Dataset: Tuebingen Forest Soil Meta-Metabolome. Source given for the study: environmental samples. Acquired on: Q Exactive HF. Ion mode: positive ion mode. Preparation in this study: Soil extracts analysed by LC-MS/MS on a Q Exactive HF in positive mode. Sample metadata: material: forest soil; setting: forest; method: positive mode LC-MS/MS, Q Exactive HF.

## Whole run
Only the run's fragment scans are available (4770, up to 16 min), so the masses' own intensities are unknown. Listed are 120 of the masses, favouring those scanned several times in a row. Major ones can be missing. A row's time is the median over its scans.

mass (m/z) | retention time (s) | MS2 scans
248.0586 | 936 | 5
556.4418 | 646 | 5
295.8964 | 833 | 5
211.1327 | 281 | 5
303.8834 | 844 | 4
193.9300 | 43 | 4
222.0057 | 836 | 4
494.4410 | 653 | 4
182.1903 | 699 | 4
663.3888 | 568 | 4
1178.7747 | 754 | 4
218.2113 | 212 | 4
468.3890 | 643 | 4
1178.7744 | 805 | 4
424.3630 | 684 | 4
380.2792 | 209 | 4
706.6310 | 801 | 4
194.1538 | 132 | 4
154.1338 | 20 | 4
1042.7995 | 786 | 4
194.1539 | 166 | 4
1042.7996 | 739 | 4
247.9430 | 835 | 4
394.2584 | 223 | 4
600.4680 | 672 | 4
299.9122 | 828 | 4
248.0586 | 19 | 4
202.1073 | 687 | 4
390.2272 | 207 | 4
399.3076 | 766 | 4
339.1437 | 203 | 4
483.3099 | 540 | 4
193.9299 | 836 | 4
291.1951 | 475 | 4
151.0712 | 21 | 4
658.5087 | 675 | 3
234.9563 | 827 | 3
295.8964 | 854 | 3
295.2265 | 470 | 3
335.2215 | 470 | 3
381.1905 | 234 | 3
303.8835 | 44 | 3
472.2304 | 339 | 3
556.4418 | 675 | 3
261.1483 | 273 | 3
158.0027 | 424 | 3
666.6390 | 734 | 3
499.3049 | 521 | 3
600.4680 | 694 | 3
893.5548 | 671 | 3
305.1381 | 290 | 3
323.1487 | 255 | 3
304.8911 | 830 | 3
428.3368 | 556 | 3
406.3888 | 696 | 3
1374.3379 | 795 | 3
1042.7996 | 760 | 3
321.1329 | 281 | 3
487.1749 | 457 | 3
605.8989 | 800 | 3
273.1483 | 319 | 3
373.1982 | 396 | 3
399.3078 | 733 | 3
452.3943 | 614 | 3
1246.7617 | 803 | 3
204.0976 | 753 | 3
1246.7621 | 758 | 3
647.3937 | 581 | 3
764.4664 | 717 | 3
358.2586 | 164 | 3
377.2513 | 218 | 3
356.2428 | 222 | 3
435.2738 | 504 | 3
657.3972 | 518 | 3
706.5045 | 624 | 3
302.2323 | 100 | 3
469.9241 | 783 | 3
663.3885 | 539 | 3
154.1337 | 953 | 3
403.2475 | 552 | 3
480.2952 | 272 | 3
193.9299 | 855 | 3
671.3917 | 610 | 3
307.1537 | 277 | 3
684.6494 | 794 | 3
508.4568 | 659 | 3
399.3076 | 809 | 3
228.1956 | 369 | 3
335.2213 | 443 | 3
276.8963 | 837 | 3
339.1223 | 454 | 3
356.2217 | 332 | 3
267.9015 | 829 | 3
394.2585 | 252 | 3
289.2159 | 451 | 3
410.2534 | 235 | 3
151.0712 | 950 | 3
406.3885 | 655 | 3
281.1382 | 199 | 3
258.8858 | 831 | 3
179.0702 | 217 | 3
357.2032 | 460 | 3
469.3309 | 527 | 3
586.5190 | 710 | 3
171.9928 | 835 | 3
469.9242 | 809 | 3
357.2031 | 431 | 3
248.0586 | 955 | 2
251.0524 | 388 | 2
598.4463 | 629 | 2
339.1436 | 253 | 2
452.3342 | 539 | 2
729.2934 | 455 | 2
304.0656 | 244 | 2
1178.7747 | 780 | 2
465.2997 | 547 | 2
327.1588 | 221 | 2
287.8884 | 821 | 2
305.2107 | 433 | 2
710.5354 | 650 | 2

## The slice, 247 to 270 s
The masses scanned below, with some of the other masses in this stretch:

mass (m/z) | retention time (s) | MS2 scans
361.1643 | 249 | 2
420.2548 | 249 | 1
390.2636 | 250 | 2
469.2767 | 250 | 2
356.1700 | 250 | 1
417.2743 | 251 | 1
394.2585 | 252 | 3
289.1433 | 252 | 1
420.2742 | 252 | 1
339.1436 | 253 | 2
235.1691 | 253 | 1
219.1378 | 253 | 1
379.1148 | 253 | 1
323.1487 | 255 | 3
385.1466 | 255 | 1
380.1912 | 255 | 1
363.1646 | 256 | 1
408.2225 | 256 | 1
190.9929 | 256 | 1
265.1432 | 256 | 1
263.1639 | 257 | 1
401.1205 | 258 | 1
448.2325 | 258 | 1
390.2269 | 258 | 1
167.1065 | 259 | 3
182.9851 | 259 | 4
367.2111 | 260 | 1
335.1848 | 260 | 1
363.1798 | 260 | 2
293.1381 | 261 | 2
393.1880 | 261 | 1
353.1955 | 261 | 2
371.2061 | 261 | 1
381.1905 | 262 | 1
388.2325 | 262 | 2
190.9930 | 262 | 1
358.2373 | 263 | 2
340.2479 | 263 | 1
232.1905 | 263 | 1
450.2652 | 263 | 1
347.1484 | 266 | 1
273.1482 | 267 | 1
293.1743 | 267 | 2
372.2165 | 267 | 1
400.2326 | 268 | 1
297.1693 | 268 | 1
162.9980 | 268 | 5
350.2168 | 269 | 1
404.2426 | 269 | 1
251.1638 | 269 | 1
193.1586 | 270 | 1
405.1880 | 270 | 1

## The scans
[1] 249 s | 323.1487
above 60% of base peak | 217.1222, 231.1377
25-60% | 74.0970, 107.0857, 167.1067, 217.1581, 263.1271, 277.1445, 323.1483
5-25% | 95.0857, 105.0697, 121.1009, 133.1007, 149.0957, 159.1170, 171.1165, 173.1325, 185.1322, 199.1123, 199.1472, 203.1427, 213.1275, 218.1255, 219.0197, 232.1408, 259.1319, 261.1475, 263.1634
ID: C17H23O6+; most likely C17H22O6 as [M+H]+. No structure assigned.
Annotated peaks: 95.0857 = C7H11+; 105.0697 = C8H9+; 107.0857 = C8H11+; 167.1067 = C10H15O2+; 185.1322 = C14H17+; 199.1123 = C14H15O+; 203.1427 = C14H19O+; 213.1275 = C15H17O+; 217.1222 = C14H17O2+; 217.1581 = C15H21O+; 231.1377 = C15H19O2+ loss of C2H4O4; 263.1271 = C15H19O4+ loss of C2H4O2; 277.1445 = C16H21O4+ loss of CH2O2; 323.1483 = precursor

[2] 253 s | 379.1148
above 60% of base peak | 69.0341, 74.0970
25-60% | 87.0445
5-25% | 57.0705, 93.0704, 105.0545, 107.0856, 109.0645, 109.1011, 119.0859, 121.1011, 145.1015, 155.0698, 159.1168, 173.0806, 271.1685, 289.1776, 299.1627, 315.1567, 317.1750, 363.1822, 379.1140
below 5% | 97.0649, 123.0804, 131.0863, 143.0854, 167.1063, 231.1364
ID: C20H20NaO6+; most likely C20H20O6 as [M+Na]+. No structure assigned. Another ion of the same compound would help confirm this.
Annotated peaks: 57.0705 = C4H9+; 69.0341 = C4H5O+; 87.0445 = C4H7O2+; 93.0704 = C7H9+; 97.0649 = C6H9O+; 105.0545 = C4H9O3+; 107.0856 = C8H11+; 109.0645 = C7H9O+; 109.1011 = C8H13+; 119.0859 = C9H11+; 123.0804 = C8H11O+; 143.0854 = C11H11+; 155.0698 = C8H11O3+; 167.1063 = C10H15O2+; 173.0806 = C8H13O4+; 379.1140 = precursor

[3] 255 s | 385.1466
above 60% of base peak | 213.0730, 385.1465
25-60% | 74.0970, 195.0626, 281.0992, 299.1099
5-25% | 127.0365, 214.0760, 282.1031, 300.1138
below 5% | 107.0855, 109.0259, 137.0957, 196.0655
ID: [M+Na]+ of C16H26O9, probably CC(O)CC(=O)OC(C)CC(=O)OC(C)CC(=O)OC(C)CC(=O)O.
Annotated peaks: 107.0855 = C8H11+; 109.0259 = C4H6NaO2+; 127.0365 = C4H8NaO3+; 137.0957 = C9H13O+; 195.0626 = C8H12NaO4+; 213.0730 = C8H14NaO5+; 281.0992 = C12H18NaO6+; 299.1099 = C12H20NaO7+ loss of C4H6O2; 385.1465 = precursor
Possible structures for C16H26O9 [M+Na]+ (probability): CC(O)CC(=O)OC(C)CC(=O)OC(C)CC(=O)OC(C)CC(=O)O, p=0.77; not listed, p=0.23

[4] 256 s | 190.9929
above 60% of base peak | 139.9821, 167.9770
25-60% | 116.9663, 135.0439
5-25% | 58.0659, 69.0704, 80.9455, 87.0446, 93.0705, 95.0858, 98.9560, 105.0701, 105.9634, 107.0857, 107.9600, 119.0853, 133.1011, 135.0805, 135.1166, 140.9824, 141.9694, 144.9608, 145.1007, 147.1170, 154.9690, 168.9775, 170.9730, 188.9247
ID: Likely inorganic or metal-containing ion.

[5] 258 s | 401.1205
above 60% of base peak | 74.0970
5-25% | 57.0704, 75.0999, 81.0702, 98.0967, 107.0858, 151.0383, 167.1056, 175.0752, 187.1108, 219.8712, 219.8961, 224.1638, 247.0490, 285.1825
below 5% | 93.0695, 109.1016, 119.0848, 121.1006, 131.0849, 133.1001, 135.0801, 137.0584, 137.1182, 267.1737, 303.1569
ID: Comes out with scan 3, and together they fit one molecule, C16H26O9, as [M+Na]+ there and [M+K]+ here. Going by this scan only: Best ion formula, uncertain: C19H22NaO8+. A better scan would help confirm this. Much of the strong signal is not assigned to this ion.

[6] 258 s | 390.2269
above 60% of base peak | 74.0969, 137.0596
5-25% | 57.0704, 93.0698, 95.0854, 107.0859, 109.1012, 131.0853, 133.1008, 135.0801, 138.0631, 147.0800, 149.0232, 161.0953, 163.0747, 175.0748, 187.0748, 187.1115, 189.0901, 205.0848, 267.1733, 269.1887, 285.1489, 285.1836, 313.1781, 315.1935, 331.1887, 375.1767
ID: Best ion formula, uncertain: C22H32NO5+.
Annotated peaks: 57.0704 = C4H9+; 74.0969 = C4H12N+; 93.0698 = C7H9+; 95.0854 = C7H11+; 107.0859 = C8H11+; 109.1012 = C8H13+; 135.0801 = C9H11O+; 137.0596 = C8H9O2+; 147.0800 = C10H11O+; 149.0232 = C8H5O3+; 161.0953 = C11H13O+; 163.0747 = C10H11O2+; 175.0748 = C11H11O2+; 187.0748 = C12H11O2+; 187.1115 = C13H15O+; 189.0901 = C12H13O2+; 285.1489 = C18H21O3+

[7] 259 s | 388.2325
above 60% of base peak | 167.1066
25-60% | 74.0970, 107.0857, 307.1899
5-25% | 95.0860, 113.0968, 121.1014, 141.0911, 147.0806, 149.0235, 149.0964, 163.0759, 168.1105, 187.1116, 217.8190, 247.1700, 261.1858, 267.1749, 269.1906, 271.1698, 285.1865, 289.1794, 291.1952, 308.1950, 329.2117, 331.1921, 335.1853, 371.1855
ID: Best ion formula, uncertain: C19H34NO7+.
Annotated peaks: 95.0860 = C7H11+; 107.0857 = C8H11+; 113.0968 = C7H13O+; 141.0911 = C8H13O2+; 147.0806 = C10H11O+; 149.0235 = C8H5O3+; 163.0759 = C10H11O2+; 167.1066 = C10H15O2+; 187.1116 = C13H15O+; 247.1700 = C16H23O2+; 261.1858 = C17H25O2+; 271.1698 = C18H23O2+; 289.1794 = C18H25O3+; 291.1952 = C18H27O3+; 307.1899 = C18H27O4+; 335.1853 = C19H27O5+ loss of 2 H2O + NH3

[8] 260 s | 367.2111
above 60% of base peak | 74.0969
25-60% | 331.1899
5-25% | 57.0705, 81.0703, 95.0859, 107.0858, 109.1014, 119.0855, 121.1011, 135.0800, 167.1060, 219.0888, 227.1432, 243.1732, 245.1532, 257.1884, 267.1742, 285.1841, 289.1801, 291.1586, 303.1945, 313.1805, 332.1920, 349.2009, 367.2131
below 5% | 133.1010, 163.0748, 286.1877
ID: C20H31O6+; most likely C20H30O6 as [M+H]+. No structure assigned.

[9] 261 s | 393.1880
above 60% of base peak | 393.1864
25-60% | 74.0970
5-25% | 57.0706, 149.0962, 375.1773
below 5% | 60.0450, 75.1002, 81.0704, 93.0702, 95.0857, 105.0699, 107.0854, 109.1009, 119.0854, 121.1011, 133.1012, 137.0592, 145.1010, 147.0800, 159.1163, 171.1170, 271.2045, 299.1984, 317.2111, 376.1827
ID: Best ion formula, uncertain: C19H30NaO7+. Another ion of the same compound would help confirm this.

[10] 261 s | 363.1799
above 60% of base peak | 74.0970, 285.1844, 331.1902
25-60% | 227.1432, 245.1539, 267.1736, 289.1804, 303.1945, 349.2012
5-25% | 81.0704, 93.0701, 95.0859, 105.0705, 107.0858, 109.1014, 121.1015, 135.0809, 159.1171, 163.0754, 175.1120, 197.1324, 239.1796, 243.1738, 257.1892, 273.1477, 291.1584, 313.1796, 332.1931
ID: C20H27O6+; most likely C20H26O6 as [M+H]+. No structure assigned.
Annotated peaks: 81.0704 = C6H9+; 93.0701 = C7H9+; 95.0859 = C7H11+; 105.0705 = C8H9+; 107.0858 = C8H11+; 109.1014 = C8H13+; 135.0809 = C9H11O+; 163.0754 = C10H11O2+; 175.1120 = C12H15O+; 197.1324 = C15H17+; 227.1432 = C16H19O+; 239.1796 = C18H23+; 243.1738 = C17H23O+; 245.1539 = C16H21O2+; 257.1892 = C18H25O+; 267.1736 = C19H23O+ loss of CH4O5; 273.1477 = C17H21O3+ loss of C3H6O3; 285.1844 = C19H25O2+ loss of CH2O4; 289.1804 = C18H25O3+ loss of C2H2O3; 291.1584 = C17H23O4+ loss of C3H4O2

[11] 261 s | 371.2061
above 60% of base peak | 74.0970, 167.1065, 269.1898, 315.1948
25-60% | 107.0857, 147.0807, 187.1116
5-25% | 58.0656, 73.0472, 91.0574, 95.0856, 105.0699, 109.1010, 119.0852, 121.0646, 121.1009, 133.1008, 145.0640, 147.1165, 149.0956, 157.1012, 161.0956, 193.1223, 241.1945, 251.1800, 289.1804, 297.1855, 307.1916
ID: Best ion formula, uncertain: C19H31O7+. Another ion of the same compound would help confirm this.

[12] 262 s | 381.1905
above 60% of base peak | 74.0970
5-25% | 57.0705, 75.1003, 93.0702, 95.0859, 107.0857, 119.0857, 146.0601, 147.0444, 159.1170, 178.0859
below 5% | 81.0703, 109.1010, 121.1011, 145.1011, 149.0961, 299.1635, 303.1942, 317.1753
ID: C20H29O7+; most likely C20H28O7 as [M+H]+. No structure assigned. Much of the strong signal is not assigned to this ion.

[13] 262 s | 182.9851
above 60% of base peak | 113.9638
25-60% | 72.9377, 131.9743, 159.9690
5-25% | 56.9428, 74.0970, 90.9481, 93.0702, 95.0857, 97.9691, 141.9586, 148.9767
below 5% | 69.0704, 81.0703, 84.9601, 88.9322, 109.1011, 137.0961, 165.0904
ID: Likely inorganic or metal-containing ion.

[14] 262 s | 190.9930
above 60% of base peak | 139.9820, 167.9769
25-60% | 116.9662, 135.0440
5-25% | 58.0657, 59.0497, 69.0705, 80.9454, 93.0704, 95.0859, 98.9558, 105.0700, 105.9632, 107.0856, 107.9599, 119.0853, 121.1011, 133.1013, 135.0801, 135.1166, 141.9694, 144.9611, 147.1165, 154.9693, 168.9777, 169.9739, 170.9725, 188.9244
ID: Likely inorganic or metal-containing ion.

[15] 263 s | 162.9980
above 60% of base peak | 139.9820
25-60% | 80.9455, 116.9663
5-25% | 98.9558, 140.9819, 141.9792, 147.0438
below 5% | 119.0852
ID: Likely inorganic or metal-containing ion.

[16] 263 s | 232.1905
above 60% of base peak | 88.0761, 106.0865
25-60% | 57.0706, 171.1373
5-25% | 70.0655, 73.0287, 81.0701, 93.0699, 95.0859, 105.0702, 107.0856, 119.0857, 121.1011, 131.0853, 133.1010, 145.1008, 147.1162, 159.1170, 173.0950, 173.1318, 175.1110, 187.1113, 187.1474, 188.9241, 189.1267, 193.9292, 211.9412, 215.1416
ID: C12H26NO3+; most likely C12H25NO3 as [M+H]+. No structure assigned.
Annotated peaks: 57.0706 = C4H9+; 70.0655 = C4H8N+; 73.0287 = C3H5O2+; 81.0701 = C6H9+; 88.0761 = C4H10NO+; 93.0699 = C7H9+; 95.0859 = C7H11+; 105.0702 = C8H9+; 106.0865 = C4H12NO2+; 107.0856 = C8H11+; 119.0857 = C9H11+; 171.1373 = C10H19O2+ loss of C2H7NO
Possible structures for C12H25NO3 [M+H]+ (probability): N,N-bis(2-hydroxyethyl)octanamide, CCCCCCCC(=O)N(CCO)CCO, p=0.38; not listed, p=0.62

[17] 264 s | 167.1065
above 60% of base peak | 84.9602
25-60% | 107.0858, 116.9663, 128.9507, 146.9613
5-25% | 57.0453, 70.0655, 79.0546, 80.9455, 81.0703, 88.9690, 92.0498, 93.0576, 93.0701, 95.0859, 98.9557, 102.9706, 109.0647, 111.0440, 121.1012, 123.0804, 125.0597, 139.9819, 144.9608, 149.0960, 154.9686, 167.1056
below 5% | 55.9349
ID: C10H15O2+; most likely C10H14O2 as [M+H]+. No structure assigned. Much of the strong signal is not assigned to this ion.

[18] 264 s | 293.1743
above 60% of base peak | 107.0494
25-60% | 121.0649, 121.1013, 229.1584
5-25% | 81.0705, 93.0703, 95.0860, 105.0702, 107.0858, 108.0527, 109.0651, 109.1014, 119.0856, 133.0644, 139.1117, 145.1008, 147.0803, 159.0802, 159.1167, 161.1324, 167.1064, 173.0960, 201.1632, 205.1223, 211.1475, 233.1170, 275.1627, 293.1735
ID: C17H25O4+; most likely C17H24O4 as [M+H]+. No structure assigned.
Annotated peaks: 81.0705 = C6H9+; 93.0703 = C7H9+; 95.0860 = C7H11+; 105.0702 = C8H9+; 107.0494 = C7H7O+; 107.0858 = C8H11+; 109.0651 = C7H9O+; 109.1014 = C8H13+; 119.0856 = C9H11+; 121.0649 = C8H9O+; 133.0644 = C9H9O+; 139.1117 = C9H15O+; 147.0803 = C10H11O+; 159.0802 = C11H11O+; 161.1324 = C12H17+; 167.1064 = C10H15O2+; 173.0960 = C12H13O+; 201.1632 = C15H21+ loss of C2H4O4; 205.1223 = C13H17O2+ loss of C4H8O2; 211.1475 = C16H19+; 229.1584 = C16H21O+ loss of CH2O2 + H2O; 233.1170 = C14H17O3+ loss of C3H8O; 293.1735 = precursor
Possible structures for C17H24O4 [M+H]+ (probability): CC1(C(=O)O)CCCC2(C)C1CCC1=CC(=O)CCC12O, p=0.33; Aquilarabietic acid K, CC1(C(=O)O)CCCC2(C)C3CCC(=O)CC3C(=O)CC12, p=0.03; not listed, p=0.64

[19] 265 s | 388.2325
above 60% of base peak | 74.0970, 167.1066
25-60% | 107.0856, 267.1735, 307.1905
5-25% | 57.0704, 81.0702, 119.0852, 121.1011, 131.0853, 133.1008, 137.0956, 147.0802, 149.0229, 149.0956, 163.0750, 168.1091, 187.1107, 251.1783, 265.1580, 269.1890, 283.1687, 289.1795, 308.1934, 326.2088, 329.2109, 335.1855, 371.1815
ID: Best ion formula, uncertain: C19H34NO7+.
Annotated peaks: 57.0704 = C4H9+; 81.0702 = C6H9+; 107.0856 = C8H11+; 119.0852 = C9H11+; 137.0956 = C9H13O+; 147.0802 = C10H11O+; 149.0229 = C8H5O3+; 163.0750 = C10H11O2+; 167.1066 = C10H15O2+; 289.1795 = C18H25O3+; 307.1905 = C18H27O4+; 326.2088 = C18H30O5+•; 335.1855 = C19H27O5+ loss of 2 H2O + NH3

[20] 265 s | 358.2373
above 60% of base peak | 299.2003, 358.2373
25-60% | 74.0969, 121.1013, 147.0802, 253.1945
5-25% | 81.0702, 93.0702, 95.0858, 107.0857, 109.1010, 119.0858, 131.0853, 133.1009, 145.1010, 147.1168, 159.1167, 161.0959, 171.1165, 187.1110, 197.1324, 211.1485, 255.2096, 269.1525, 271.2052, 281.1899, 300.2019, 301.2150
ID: Best ion formula, uncertain: C22H32NO3+.
Annotated peaks: 74.0969 = C4H12N+; 81.0702 = C6H9+; 93.0702 = C7H9+; 95.0858 = C7H11+; 107.0857 = C8H11+; 109.1010 = C8H13+; 119.0858 = C9H11+; 147.0802 = C10H11O+; 161.0959 = C11H13O+; 187.1110 = C13H15O+; 197.1324 = C15H17+; 211.1485 = C16H19+; 253.1945 = C19H25+; 271.2052 = C19H27O+ loss of C3H5NO2; 281.1899 = C20H25O+ loss of C2H7NO2; 299.2003 = C20H27O2+ loss of C2H5NO; 358.2373 = precursor

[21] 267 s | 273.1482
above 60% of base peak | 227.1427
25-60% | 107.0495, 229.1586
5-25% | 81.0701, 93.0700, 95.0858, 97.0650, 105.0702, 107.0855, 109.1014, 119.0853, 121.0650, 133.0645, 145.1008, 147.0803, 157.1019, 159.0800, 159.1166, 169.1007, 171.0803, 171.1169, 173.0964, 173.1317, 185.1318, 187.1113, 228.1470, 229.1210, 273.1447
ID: The ion is C17H21O3+.
Annotated peaks: 81.0701 = C6H9+; 93.0700 = C7H9+; 95.0858 = C7H11+; 97.0650 = C6H9O+; 105.0702 = C8H9+; 107.0495 = C7H7O+; 107.0855 = C8H11+; 109.1014 = C8H13+; 119.0853 = C9H11+; 121.0650 = C8H9O+; 133.0645 = C9H9O+; 147.0803 = C10H11O+; 157.1019 = C12H13+; 159.0800 = C11H11O+; 169.1007 = C13H13+; 171.0803 = C12H11O+; 173.0964 = C12H13O+; 185.1318 = C14H17+ loss of C3H4O3; 187.1113 = C13H15O+ loss of C4H6O2; 227.1427 = C16H19O+ loss of CH2O2; 229.1586 = C16H21O+ loss of CO2

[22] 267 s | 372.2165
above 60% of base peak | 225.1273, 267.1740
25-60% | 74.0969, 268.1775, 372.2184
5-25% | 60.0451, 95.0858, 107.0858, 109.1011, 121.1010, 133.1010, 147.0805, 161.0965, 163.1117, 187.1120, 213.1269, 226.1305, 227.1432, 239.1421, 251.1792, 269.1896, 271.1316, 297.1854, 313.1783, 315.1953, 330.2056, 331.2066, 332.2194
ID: The ion is C22H30NO4+.
Annotated peaks: 60.0451 = C2H6NO+; 74.0969 = C4H12N+; 95.0858 = C7H11+; 107.0858 = C8H11+; 109.1011 = C8H13+; 147.0805 = C10H11O+; 161.0965 = C11H13O+; 163.1117 = C11H15O+; 187.1120 = C13H15O+; 213.1269 = C15H17O+; 225.1273 = C16H17O+; 227.1432 = C16H19O+; 251.1792 = C19H23+; 267.1740 = C19H23O+; 269.1896 = C19H25O+; 297.1854 = C20H25O2+ loss of C2H5NO2; 315.1953 = C20H27O3+ loss of C2H3NO; 330.2056 = C20H28NO3+ loss of C2H2O; 372.2184 = precursor

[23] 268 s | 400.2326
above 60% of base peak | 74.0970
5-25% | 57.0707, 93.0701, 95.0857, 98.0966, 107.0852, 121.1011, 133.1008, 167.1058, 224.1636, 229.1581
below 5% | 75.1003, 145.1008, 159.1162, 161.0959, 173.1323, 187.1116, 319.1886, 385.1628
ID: The ion is C20H34NO7+.
Annotated peaks: 57.0707 = C4H9+; 93.0701 = C7H9+; 95.0857 = C7H11+; 107.0852 = C8H11+; 161.0959 = C11H13O+; 167.1058 = C10H15O2+; 187.1116 = C13H15O+

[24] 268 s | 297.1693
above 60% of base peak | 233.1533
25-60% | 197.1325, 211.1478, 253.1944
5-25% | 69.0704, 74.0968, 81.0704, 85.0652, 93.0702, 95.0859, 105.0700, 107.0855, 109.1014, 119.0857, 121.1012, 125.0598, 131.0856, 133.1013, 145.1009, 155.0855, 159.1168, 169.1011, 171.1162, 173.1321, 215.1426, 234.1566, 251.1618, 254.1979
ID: C16H25O5+; most likely C16H24O5 as [M+H]+. No structure assigned.
Annotated peaks: 69.0704 = C5H9+; 81.0704 = C6H9+; 85.0652 = C5H9O+; 93.0702 = C7H9+; 95.0859 = C7H11+; 105.0700 = C8H9+; 107.0855 = C8H11+; 109.1014 = C8H13+; 119.0857 = C9H11+; 125.0598 = C7H9O2+; 155.0855 = C12H11+; 169.1011 = C13H13+; 197.1325 = C15H17+; 215.1426 = C15H19O+; 233.1533 = C15H21O2+ loss of CH2O2 + H2O

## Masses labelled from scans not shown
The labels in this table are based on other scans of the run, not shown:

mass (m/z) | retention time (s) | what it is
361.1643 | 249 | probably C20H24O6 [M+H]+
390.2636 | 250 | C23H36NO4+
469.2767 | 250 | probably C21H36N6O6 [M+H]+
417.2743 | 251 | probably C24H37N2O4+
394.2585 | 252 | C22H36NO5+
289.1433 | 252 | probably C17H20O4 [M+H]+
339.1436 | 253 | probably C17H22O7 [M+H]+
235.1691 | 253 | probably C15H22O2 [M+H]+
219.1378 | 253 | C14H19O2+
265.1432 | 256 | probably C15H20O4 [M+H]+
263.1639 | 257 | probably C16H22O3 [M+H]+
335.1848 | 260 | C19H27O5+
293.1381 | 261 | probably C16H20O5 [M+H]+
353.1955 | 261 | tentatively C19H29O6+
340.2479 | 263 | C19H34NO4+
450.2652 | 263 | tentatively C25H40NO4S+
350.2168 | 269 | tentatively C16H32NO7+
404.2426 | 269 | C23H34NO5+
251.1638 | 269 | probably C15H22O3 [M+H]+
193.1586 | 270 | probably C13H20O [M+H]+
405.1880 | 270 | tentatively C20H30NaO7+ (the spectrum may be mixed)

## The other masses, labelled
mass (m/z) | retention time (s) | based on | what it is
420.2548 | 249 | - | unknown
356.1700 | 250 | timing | probably [M+NH4]+ of the molecule that gives 339.1436 (C17H22O7)
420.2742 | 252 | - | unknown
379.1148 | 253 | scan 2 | probably C20H20O6 [M+Na]+
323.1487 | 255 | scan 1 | probably C17H22O6 [M+H]+
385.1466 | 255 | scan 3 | likely CC(O)CC(=O)OC(C)CC(=O)OC(C)CC(=O)OC(C)CC(=O)O, C16H26O9 [M+Na]+
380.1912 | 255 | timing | probably [M+NH4]+ of the molecule that gives 385.1466 (C16H26O9)
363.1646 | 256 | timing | probably [M+H]+ of the molecule that gives 385.1466 (C16H26O9)
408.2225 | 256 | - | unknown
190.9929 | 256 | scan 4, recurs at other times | probably an inorganic or metal-containing ion (perhaps background, or a peak's tail)
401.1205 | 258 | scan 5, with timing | tentatively C19H22NaO8+ (the spectrum may be mixed), though it may just be [M+K]+ of the molecule that gives 385.1466 (C16H26O9)
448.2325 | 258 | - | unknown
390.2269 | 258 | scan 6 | tentatively C22H32NO5+
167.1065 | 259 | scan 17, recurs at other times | probably C10H14O2 [M+H]+ (the spectrum may be mixed) (perhaps background, or a peak's tail)
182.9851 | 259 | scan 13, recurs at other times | probably an inorganic or metal-containing ion (perhaps background, or a peak's tail)
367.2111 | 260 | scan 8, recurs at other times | probably C20H30O6 [M+H]+ (perhaps background, or a peak's tail)
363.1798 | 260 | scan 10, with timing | probably [M+H-H2O]+ of the molecule that gives 381.1905 (C20H28O7)
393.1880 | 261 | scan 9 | tentatively C19H30NaO7+
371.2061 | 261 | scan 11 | tentatively C19H31O7+
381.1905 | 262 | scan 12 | probably C20H28O7 [M+H]+ (the spectrum may be mixed)
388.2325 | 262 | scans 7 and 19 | tentatively C19H34NO7+
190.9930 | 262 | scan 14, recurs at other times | probably an inorganic or metal-containing ion (perhaps background, or a peak's tail)
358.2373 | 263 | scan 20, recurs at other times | tentatively C22H32NO3+ (perhaps background, or a peak's tail)
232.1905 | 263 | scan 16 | probably C12H25NO3 [M+H]+
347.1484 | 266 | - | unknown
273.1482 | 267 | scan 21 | C17H21O3+
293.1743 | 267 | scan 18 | probably C17H24O4 [M+H]+
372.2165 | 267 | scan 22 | C22H30NO4+
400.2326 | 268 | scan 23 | C20H34NO7+
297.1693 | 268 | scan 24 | probably C16H24O5 [M+H]+
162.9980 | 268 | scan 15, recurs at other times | probably an inorganic or metal-containing ion (perhaps background, or a peak's tail)

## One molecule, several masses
- At 253 s, 2 masses probably come from one molecule, C17H22O7: 339.1436 [M+H]+ and 356.1700 [M+NH4]+.
- At 255 s, 3 masses probably come from one molecule, likely CC(O)CC(=O)OC(C)CC(=O)OC(C)CC(=O)OC(C)CC(=O)O (C16H26O9): 385.1466 [M+Na]+, 363.1646 [M+H]+ and 380.1912 [M+NH4]+.
- At 262 s, 2 masses probably come from one molecule, C20H28O7: 381.1905 [M+H]+ and 363.1798 [M+H-H2O]+.